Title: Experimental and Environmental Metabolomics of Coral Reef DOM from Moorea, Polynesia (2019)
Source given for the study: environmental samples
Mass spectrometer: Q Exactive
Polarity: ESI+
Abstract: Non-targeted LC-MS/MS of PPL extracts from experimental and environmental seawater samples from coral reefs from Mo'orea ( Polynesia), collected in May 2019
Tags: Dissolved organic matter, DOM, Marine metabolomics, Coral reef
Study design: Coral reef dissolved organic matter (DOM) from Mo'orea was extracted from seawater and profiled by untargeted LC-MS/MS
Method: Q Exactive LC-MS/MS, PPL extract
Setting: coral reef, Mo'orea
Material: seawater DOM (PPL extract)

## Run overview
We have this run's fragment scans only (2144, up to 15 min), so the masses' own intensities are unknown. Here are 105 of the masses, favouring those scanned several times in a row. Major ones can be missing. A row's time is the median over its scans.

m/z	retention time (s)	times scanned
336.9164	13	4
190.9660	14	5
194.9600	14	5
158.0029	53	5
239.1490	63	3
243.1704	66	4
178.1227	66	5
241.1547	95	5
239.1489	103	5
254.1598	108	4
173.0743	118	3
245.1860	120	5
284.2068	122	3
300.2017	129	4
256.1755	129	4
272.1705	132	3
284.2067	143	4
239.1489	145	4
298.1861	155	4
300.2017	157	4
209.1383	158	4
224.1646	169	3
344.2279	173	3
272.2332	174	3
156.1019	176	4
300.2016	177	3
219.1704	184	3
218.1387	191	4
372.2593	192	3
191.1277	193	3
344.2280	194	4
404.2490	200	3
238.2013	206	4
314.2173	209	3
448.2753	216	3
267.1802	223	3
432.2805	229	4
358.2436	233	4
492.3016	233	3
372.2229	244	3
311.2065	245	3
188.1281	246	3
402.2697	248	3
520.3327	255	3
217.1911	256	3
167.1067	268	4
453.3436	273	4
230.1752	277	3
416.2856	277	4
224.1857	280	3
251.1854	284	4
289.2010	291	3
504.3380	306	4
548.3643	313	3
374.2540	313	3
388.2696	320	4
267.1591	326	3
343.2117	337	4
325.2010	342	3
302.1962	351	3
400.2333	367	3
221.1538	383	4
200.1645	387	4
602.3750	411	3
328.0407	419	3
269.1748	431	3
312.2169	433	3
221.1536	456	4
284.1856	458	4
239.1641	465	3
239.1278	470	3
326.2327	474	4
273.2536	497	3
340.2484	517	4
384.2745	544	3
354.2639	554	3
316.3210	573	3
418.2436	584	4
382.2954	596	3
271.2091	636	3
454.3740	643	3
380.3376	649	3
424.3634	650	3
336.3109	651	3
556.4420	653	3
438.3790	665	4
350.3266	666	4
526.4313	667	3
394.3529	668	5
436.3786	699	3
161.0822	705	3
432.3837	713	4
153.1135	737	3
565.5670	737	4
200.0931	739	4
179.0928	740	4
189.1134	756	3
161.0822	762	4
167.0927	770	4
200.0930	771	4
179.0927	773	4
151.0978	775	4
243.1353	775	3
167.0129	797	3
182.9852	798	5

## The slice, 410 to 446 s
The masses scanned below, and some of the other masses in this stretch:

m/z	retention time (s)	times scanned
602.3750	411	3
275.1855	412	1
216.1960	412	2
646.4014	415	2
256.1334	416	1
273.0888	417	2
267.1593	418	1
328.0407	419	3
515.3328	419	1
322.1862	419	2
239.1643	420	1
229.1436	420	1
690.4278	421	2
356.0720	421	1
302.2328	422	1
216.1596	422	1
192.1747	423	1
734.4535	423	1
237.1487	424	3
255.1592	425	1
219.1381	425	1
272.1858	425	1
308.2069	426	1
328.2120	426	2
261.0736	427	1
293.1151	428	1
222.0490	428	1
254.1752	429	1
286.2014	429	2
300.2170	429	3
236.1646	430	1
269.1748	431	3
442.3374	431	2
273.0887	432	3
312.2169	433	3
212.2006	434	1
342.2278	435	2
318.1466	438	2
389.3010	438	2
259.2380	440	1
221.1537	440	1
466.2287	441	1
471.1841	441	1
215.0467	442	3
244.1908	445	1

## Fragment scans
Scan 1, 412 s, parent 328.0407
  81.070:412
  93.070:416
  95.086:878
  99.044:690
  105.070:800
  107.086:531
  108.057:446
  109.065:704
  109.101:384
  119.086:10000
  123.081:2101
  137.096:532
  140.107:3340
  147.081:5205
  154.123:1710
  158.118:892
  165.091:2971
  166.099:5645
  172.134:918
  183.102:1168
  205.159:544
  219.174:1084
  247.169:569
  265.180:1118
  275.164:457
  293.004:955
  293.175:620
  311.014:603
Low-mass fragments fit 123.081 C8H11O+, 119.086 C9H11+, 109.065 C7H9O+, 107.086 C8H11+, 105.070 C8H9+, 99.044 C5H7O2+, 95.086 C7H11+. Formula candidates: C14H15ClNO4S+, score 0.44. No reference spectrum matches.

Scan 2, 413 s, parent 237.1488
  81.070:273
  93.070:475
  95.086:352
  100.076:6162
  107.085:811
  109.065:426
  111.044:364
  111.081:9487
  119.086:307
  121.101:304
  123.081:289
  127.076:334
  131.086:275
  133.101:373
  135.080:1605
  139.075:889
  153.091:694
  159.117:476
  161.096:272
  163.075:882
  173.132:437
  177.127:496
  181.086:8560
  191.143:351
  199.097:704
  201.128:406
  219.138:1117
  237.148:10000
C14H21O3+; most likely C14H20O3 as [M+H]+. No structure assigned. (p = 0.87).
Annotated peaks:
93.070 = C7H9+
107.085 = C8H11+
109.065 = C7H9O+
111.081 = C7H11O+
135.080 = C9H11O+
139.075 = C8H11O2+ (C6H10O lost)
153.091 = C9H13O2+ (C5H8O lost)
159.117 = C12H15+ (C2H6O3 lost)
163.075 = C10H11O2+ (C4H10O lost)
173.132 = C13H17+ (CH2O2 + H2O lost)
177.127 = C12H17O+ (C2H4O2 lost)
181.086 = C10H13O3+ (C4H8 lost)
201.128 = C14H17O+ (2 H2O lost)
219.138 = C14H19O2+ (H2O lost)
237.148 = C14H21O3+ precursor

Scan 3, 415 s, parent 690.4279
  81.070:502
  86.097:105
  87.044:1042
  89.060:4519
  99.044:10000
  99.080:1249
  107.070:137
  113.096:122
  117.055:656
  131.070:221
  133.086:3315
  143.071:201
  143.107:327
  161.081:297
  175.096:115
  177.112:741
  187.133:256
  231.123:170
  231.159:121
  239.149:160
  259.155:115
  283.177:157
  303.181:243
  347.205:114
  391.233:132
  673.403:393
C31H64NO15+; most likely C31H60O15 as [M+NH4]+. No structure assigned. (p = 0.99).
Candidates for C31H60O15 [M+NH4]+, with the chance of each:
C#CCOCCOCCOCCOCCOCCOCCOCCOCCOCCOCCOCCOCCOCCOCCO (19%)
C=CC(=O)OCCOCCOCCOCCOCCOCCOCCOCCOCCOCCOCCOCCOCCOCC (6%)
not listed (75%)
Annotated peaks:
81.070 = C6H9+
87.044 = C4H7O2+
89.060 = C4H9O2+
99.044 = C5H7O2+
99.080 = C6H11O+
117.055 = C5H9O3+
133.086 = C6H13O3+
177.112 = C8H17O4+

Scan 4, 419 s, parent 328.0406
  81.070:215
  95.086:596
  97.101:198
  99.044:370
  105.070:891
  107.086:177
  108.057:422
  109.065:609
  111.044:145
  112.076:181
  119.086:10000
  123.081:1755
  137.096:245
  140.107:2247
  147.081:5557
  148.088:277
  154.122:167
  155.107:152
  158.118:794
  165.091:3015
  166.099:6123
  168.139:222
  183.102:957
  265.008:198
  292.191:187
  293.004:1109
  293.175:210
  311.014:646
Losses from the precursor: H2O + NH3 to 293.004. Low-mass fragments fit 123.081 C8H11O+, 119.086 C9H11+, 109.065 C7H9O+, 105.070 C8H9+, 95.086 C7H11+. Formula candidates: C14H15ClNO4S+, score 0.41. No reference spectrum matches.

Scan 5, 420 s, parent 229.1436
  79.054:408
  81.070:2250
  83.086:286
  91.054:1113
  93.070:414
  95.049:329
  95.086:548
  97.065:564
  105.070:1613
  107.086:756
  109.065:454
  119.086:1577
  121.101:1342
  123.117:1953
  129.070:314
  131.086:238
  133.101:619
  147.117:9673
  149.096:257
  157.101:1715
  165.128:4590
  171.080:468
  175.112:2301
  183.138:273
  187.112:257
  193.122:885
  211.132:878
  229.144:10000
Tentative: FA 12:2;O2 (C12H20O4, [M+H]+). The places of the oxygens and of any double bond are not determined.
Annotated peaks:
79.054 = C6H7+
81.070 = C6H9+
83.086 = C6H11+
91.054 = C7H7+
93.070 = C7H9+
95.049 = C6H7O+
95.086 = C7H11+
97.065 = C6H9O+
105.070 = C8H9+
107.086 = C8H11+
109.065 = C7H9O+
119.086 = C9H11+
121.101 = C9H13+
123.117 = C9H15+
129.070 = C10H9+
133.101 = C10H13+
147.117 = C11H15+
157.101 = C12H13+
165.128 = C11H17O+ (CH2O2 + H2O lost)
175.112 = C12H15O+ (3 H2O lost)
183.138 = C11H19O2+ (CH2O2 lost)
193.122 = C12H17O2+ (2 H2O lost)
229.144 = C12H21O4+ precursor

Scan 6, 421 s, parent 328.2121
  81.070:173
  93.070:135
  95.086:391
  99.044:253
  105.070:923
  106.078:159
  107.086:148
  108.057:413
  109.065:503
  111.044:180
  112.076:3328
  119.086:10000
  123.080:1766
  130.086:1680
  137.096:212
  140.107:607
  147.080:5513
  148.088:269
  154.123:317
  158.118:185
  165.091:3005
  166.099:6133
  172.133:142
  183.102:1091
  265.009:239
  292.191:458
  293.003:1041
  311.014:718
Ion formula probably C17H30NO5+. (p = 0.88).
Annotated peaks:
105.070 = C8H9+
109.065 = C7H9O+
119.086 = C9H11+
123.080 = C8H11O+
147.080 = C10H11O+
165.091 = C10H13O2+
166.099 = C10H14O2+•
183.102 = C10H15O3+
292.191 = C17H26NO3+ (2 H2O lost)

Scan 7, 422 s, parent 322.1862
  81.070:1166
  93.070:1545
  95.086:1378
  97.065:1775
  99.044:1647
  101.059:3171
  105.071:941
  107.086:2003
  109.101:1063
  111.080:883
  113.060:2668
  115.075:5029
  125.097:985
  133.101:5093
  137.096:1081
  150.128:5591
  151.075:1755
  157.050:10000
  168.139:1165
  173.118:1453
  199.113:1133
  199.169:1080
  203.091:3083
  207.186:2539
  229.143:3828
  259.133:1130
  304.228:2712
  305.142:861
Ion formula C14H28NO7+; adduct and structure open. A better scan would help confirm this. (p = 0.97).
Annotated peaks:
81.070 = C6H9+
93.070 = C7H9+
95.086 = C7H11+
97.065 = C6H9O+
99.044 = C5H7O2+
101.059 = C5H9O2+
105.071 = C8H9+
107.086 = C8H11+
109.101 = C8H13+
111.080 = C7H11O+
113.060 = C6H9O2+
115.075 = C6H11O2+
125.097 = C8H13O+
133.101 = C10H13+
137.096 = C9H13O+
150.128 = C10H16N+
151.075 = C9H11O2+
157.050 = C7H9O4+
168.139 = C10H18NO+
173.118 = C9H17O3+
199.169 = C12H23O2+
203.091 = C9H15O5+
229.143 = C12H21O4+ (C2H7NO3 lost)

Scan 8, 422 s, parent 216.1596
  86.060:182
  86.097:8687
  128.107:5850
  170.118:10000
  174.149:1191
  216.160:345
Best structure, with high confidence: Ethyl 3-(N-butylacetamido)propionate, CCCCN(CCC(=O)OCC)C(C)=O (C11H21NO3, [M+H]+). (p = 0.96). Likely class: Carboxylic acids and derivatives.
Candidates for C11H21NO3 [M+H]+, with the chance of each:
Ethyl 3-(N-butylacetamido)propionate, CCCCN(CCC(=O)OCC)C(C)=O (96%)
not listed (4%)
Annotated peaks:
86.097 = C5H12N+
128.107 = C7H14NO+ (piece *CN(CCCC)C(C)=O)
170.118 = C9H16NO2+ (C2H6O lost)
174.149 = C9H20NO2+ (C2H2O lost)
216.160 = C11H22NO3+ precursor

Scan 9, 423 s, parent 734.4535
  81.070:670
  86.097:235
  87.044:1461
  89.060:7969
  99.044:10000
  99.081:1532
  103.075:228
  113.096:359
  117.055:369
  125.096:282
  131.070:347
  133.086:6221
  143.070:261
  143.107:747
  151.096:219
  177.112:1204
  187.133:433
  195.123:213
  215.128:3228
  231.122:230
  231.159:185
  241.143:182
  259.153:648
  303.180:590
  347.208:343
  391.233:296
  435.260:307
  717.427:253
C33H68NO16+; most likely C33H64O16 as [M+NH4]+. No structure assigned. (p = 0.97).
Annotated peaks:
81.070 = C6H9+
87.044 = C4H7O2+
89.060 = C4H9O2+
99.044 = C5H7O2+
99.081 = C6H11O+
133.086 = C6H13O3+
143.107 = C8H15O2+
177.112 = C8H17O4+
187.133 = C10H19O3+
215.128 = C11H19O4+
259.153 = C13H23O5+
303.180 = C15H27O6+

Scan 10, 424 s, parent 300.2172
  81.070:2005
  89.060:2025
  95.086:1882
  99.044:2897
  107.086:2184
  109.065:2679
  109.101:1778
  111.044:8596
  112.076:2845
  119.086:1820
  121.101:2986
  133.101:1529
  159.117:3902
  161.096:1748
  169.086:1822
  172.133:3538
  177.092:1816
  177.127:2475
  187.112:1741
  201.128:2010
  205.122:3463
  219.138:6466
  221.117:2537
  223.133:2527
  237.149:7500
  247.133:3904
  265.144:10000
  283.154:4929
Ion formula probably C16H30NO4+. A better scan would help confirm this. (p = 0.70).
Annotated peaks:
81.070 = C6H9+
95.086 = C7H11+
99.044 = C5H7O2+
107.086 = C8H11+
109.065 = C7H9O+
109.101 = C8H13+
111.044 = C6H7O2+
119.086 = C9H11+
121.101 = C9H13+
133.101 = C10H13+
159.117 = C12H15+
161.096 = C11H13O+
169.086 = C9H13O3+
172.133 = C9H18NO2+
187.112 = C13H15O+
201.128 = C14H17O+
205.122 = C13H17O2+
219.138 = C14H19O2+
223.133 = C13H19O3+
237.149 = C14H21O3+

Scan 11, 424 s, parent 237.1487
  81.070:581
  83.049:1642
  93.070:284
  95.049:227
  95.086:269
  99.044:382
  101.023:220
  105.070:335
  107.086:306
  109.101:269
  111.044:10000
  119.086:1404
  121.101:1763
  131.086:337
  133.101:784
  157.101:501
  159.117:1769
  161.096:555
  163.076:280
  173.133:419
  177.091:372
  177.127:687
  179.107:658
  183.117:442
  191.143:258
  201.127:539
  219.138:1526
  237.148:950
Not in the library, but it fragments like 7-methylidene-10-oxo-4-propan-2-ylundec-5-enoic acid (C=C(C=CC(CCC(=O)O)C(C)C)CCC(C)=O) offset by -16.0313 = -CH4. 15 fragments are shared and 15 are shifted. Formula C14H20O3, [M+H]+. The formula is firmer than the structure.
Annotated peaks:
81.070 = C6H9+
93.070 = C7H9+
95.049 = C6H7O+
95.086 = C7H11+
99.044 = C5H7O2+
105.070 = C8H9+
107.086 = C8H11+
109.101 = C8H13+
111.044 = C6H7O2+
119.086 = C9H11+
121.101 = C9H13+
131.086 = C10H11+
133.101 = C10H13+
157.101 = C12H13+
159.117 = C12H15+ (C2H6O3 lost)
161.096 = C11H13O+ (C3H8O2 lost)
163.076 = C10H11O2+ (C4H10O lost)
173.133 = C13H17+ (CH2O2 + H2O lost)
177.127 = C12H17O+ (C2H4O2 lost)
179.107 = C11H15O2+ (C3H6O lost)
183.117 = C14H15+ (3 H2O lost)
201.127 = C14H17O+ (2 H2O lost)
219.138 = C14H19O2+ (H2O lost)
237.148 = C14H21O3+ precursor

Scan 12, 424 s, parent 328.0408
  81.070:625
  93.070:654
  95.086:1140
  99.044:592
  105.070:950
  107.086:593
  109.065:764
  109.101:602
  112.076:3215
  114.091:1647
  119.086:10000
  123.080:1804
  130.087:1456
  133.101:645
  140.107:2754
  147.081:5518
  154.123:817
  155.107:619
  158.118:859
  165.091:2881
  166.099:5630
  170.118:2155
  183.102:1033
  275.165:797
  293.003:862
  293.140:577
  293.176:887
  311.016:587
Low-mass fragments fit 123.080 C8H11O+, 119.086 C9H11+, 114.091 C6H12NO+, 112.076 C6H10NO+, 109.101 C8H13+, 109.065 C7H9O+, 107.086 C8H11+, 105.070 C8H9+, 99.044 C5H7O2+, 95.086 C7H11+, 93.070 C7H9+, 81.070 C6H9+. Formula candidates: C14H15ClNO4S+, score 0.26. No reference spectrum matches.

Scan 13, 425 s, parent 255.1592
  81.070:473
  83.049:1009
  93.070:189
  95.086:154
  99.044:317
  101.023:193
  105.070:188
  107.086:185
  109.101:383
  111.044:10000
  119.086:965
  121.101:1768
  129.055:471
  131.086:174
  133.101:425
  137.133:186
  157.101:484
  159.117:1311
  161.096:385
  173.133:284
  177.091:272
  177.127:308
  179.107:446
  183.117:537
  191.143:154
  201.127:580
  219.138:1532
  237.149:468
Ion formula C14H23O4+; adduct and structure open. (p = 1.00).
Annotated peaks:
81.070 = C6H9+
83.049 = C5H7O+
111.044 = C6H7O2+
119.086 = C9H11+
121.101 = C9H13+
129.055 = C6H9O3+
133.101 = C10H13+
157.101 = C12H13+
159.117 = C12H15+
179.107 = C11H15O2+ (C3H8O2 lost)
183.117 = C14H15+
201.127 = C14H17O+ (3 H2O lost)
219.138 = C14H19O2+ (2 H2O lost)
237.149 = C14H21O3+ (H2O lost)

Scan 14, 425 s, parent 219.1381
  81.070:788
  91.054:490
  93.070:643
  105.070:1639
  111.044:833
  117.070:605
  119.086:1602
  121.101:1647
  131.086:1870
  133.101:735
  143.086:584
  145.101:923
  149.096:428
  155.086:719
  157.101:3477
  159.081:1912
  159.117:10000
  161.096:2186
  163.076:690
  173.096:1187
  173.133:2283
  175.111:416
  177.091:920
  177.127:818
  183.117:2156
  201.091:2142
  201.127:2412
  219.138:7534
Comes out with scan 2, and together they fit one molecule, C14H20O3, as [M+H]+ there and [M+H-H2O]+ here. That would make the ion C14H19O2+.
Annotated peaks:
81.070 = C6H9+
91.054 = C7H7+
93.070 = C7H9+
105.070 = C8H9+
111.044 = C6H7O2+
117.070 = C9H9+
119.086 = C9H11+
121.101 = C9H13+ (C5H6O2 lost)
131.086 = C10H11+ (C4H8O2 lost)
133.101 = C10H13+ (C4H6O2 lost)
143.086 = C11H11+ (C3H8O2 lost)
145.101 = C11H13+ (C3H6O2 lost)
149.096 = C10H13O+ (C4H6O lost)
155.086 = C12H11+
157.101 = C12H13+ (C2H6O2 lost)
159.081 = C11H11O+ (C3H8O lost)
159.117 = C12H15+ (C2H4O2 lost)
161.096 = C11H13O+ (C3H6O lost)
163.076 = C10H11O2+ (C4H8 lost)
173.096 = C12H13O+ (C2H6O lost)
173.133 = C13H17+ (CH2O2 lost)
175.111 = C12H15O+ (C2H4O lost)
177.091 = C11H13O2+ (C3H6 lost)
177.127 = C12H17O+ (C2H2O lost)
183.117 = C14H15+ (2 H2O lost)
201.127 = C14H17O+ (H2O lost)
219.138 = C14H19O2+ precursor

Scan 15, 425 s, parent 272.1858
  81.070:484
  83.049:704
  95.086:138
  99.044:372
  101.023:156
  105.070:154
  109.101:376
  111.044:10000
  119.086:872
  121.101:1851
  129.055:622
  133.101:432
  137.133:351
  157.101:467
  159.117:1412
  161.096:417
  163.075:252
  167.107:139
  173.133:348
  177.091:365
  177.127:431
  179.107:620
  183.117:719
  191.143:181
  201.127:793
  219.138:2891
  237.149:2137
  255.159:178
Ion formula C14H26NO4+; adduct and structure open. (p = 1.00).
Annotated peaks:
81.070 = C6H9+
83.049 = C5H7O+
111.044 = C6H7O2+
119.086 = C9H11+
121.101 = C9H13+
129.055 = C6H9O3+
133.101 = C10H13+
157.101 = C12H13+
159.117 = C12H15+
161.096 = C11H13O+
177.127 = C12H17O+
179.107 = C11H15O2+
183.117 = C14H15+
201.127 = C14H17O+
219.138 = C14H19O2+ (2 H2O + NH3 lost)
237.149 = C14H21O3+ (H2O + NH3 lost)

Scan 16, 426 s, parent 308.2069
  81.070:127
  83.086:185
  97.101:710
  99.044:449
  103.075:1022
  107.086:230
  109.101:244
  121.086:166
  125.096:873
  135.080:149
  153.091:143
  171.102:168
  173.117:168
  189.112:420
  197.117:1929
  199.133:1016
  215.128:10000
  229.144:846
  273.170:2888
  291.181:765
C14H30NO6+; most likely C14H26O6 as [M+NH4]+. No structure assigned. (p = 1.00).
Candidates for C14H26O6 [M+NH4]+, with the chance of each:
COCCOCCOC(=O)CCCCCCCC(=O)O (in silico) (13%)
not listed (87%)
Annotated peaks:
97.101 = C7H13+
99.044 = C5H7O2+
103.075 = C5H11O2+
125.096 = C8H13O+
189.112 = C9H17O4+
197.117 = C11H17O3+
199.133 = C11H19O3+
215.128 = C11H19O4+
229.144 = C12H21O4+
273.170 = C14H25O5+ (H2O + NH3 lost)
291.181 = C14H27O6+ (NH3 lost)

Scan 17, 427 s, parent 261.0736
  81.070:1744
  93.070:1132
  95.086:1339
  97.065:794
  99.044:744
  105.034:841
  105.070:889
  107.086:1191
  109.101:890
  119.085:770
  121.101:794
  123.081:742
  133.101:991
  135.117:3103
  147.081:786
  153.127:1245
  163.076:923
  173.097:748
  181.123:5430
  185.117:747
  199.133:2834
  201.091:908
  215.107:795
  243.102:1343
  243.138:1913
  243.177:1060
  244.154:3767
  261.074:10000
Low-mass fragments fit 133.101 C10H13+, 123.081 C8H11O+, 121.101 C9H13+, 119.085 C9H11+, 109.101 C8H13+, 107.086 C8H11+, 105.070 C8H9+, 99.044 C5H7O2+, 97.065 C6H9O+, 95.086 C7H11+, 93.070 C7H9+, 81.070 C6H9+. No formula scored well. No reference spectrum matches.

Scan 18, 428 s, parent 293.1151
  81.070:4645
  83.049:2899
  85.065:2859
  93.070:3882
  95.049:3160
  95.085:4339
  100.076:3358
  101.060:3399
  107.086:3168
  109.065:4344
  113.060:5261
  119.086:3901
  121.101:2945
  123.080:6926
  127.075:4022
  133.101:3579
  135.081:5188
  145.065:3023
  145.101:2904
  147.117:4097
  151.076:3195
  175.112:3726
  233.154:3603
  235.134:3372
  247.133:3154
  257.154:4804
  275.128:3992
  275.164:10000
Ion formula probably C14H22KO4+. This ion alone may not settle the call. (p = 0.65).
Annotated peaks:
81.070 = C6H9+
83.049 = C5H7O+
85.065 = C5H9O+
93.070 = C7H9+
95.049 = C6H7O+
95.085 = C7H11+
101.060 = C5H9O2+
107.086 = C8H11+
109.065 = C7H9O+
113.060 = C6H9O2+
119.086 = C9H11+
121.101 = C9H13+
123.080 = C8H11O+
127.075 = C7H11O2+
133.101 = C10H13+
135.081 = C9H11O+
145.065 = C10H9O+
145.101 = C11H13+
147.117 = C11H15+
151.076 = C9H11O2+
175.112 = C12H15O+
235.134 = C14H19O3+

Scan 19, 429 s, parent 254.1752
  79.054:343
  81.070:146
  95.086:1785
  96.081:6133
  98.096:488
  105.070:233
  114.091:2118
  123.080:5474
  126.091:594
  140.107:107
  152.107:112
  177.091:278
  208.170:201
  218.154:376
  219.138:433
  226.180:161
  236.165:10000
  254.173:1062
Ion formula C14H24NO3+; adduct and structure open. (p = 1.00).
Annotated peaks:
95.086 = C7H11+
96.081 = C6H10N+
98.096 = C6H12N+
114.091 = C6H12NO+
123.080 = C8H11O+
126.091 = C7H12NO+
219.138 = C14H19O2+ (H2O + NH3 lost)
236.165 = C14H22NO2+ (H2O lost)
254.173 = C14H24NO3+ precursor

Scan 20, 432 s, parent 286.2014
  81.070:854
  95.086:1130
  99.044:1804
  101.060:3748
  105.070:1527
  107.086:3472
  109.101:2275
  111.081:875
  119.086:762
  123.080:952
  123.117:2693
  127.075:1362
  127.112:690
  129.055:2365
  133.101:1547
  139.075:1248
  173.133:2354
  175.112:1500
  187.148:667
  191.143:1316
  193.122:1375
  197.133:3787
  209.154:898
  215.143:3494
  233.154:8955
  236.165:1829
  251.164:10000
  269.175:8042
Ion formula C15H28NO4+; adduct and structure open. (p = 1.00).
Annotated peaks:
81.070 = C6H9+
95.086 = C7H11+
99.044 = C5H7O2+
101.060 = C5H9O2+
105.070 = C8H9+
107.086 = C8H11+
109.101 = C8H13+
111.081 = C7H11O+
119.086 = C9H11+
123.080 = C8H11O+
123.117 = C9H15+
127.075 = C7H11O2+
127.112 = C8H15O+
129.055 = C6H9O3+
133.101 = C10H13+
139.075 = C8H11O2+
173.133 = C13H17+
175.112 = C12H15O+
187.148 = C14H19+
191.143 = C13H19O+
193.122 = C12H17O2+
197.133 = C15H17+
209.154 = C13H21O2+ (C2H7NO2 lost)
215.143 = C15H19O+
233.154 = C15H21O2+ (2 H2O + NH3 lost)
236.165 = C14H22NO2+
251.164 = C15H23O3+ (H2O + NH3 lost)
269.175 = C15H25O4+ (NH3 lost)

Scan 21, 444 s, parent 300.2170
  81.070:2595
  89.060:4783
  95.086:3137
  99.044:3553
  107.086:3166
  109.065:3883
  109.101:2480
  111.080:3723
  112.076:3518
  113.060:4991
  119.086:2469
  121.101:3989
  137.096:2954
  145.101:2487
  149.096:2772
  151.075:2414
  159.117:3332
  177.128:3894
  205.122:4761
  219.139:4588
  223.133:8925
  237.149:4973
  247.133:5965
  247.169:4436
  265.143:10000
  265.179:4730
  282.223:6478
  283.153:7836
C16H30NO4+; most likely C16H29NO4 as [M+H]+. No structure assigned. A better scan would help confirm this. (p = 0.77).
Annotated peaks:
81.070 = C6H9+
95.086 = C7H11+
99.044 = C5H7O2+
107.086 = C8H11+
109.065 = C7H9O+
109.101 = C8H13+
111.080 = C7H11O+
112.076 = C6H10NO+
113.060 = C6H9O2+
119.086 = C9H11+
121.101 = C9H13+
137.096 = C9H13O+
145.101 = C11H13+
149.096 = C10H13O+
151.075 = C9H11O2+
159.117 = C12H15+
205.122 = C13H17O2+
219.139 = C14H19O2+
223.133 = C13H19O3+
237.149 = C14H21O3+
247.169 = C16H23O2+ (2 H2O + NH3 lost)
265.179 = C16H25O3+ (H2O + NH3 lost)

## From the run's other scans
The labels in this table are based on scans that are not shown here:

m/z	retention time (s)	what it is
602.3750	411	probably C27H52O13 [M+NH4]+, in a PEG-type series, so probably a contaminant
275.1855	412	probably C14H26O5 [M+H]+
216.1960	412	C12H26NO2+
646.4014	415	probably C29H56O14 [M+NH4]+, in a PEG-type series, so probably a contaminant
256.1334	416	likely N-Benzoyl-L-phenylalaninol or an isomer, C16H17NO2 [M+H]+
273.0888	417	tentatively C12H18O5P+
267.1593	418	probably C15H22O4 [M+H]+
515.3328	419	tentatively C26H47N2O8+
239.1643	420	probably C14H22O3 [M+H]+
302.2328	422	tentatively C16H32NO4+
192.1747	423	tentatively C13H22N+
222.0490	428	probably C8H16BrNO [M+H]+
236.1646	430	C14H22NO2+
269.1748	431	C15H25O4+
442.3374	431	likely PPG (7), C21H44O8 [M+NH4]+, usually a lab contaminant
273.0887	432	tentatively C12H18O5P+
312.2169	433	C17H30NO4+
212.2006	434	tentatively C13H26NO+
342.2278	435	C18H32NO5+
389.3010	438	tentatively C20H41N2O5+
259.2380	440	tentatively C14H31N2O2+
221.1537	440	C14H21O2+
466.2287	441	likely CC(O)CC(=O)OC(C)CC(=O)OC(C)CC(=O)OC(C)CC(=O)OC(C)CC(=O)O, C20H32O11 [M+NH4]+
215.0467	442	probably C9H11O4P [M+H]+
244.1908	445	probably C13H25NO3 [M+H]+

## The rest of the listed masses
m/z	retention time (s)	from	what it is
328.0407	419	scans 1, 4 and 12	unknown
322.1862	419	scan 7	probably C14H28NO7+
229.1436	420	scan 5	tentatively FA 12:2;O2 or an isomer, C12H20O4 [M+H]+
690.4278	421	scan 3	probably C31H60O15 [M+NH4]+, in a PEG-type series, so probably a contaminant
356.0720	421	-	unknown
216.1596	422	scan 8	Ethyl 3-(N-butylacetamido)propionate, C11H21NO3 [M+H]+
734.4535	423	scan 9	probably C33H64O16 [M+NH4]+, in a PEG-type series, so probably a contaminant
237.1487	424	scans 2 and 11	probably C14H20O3 [M+H]+
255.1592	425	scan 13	C14H23O4+
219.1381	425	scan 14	C14H19O2+
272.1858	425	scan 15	C14H26NO4+
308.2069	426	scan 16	probably C14H26O6 [M+NH4]+
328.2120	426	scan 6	tentatively C17H30NO5+
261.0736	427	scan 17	unknown
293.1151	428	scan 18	tentatively C14H22KO4+
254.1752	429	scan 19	C14H24NO3+
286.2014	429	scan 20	C15H28NO4+
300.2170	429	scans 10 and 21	probably C16H29NO4 [M+H]+
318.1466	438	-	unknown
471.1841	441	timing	probably [M+Na]+ of the molecule that gives 466.2287 (C20H32O11)

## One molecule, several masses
- At 441 s, 2 masses probably come from one molecule, likely CC(O)CC(=O)OC(C)CC(=O)OC(C)CC(=O)OC(C)CC(=O)OC(C)CC(=O)O (C20H32O11): 466.2287 [M+NH4]+ and 471.1841 [M+Na]+.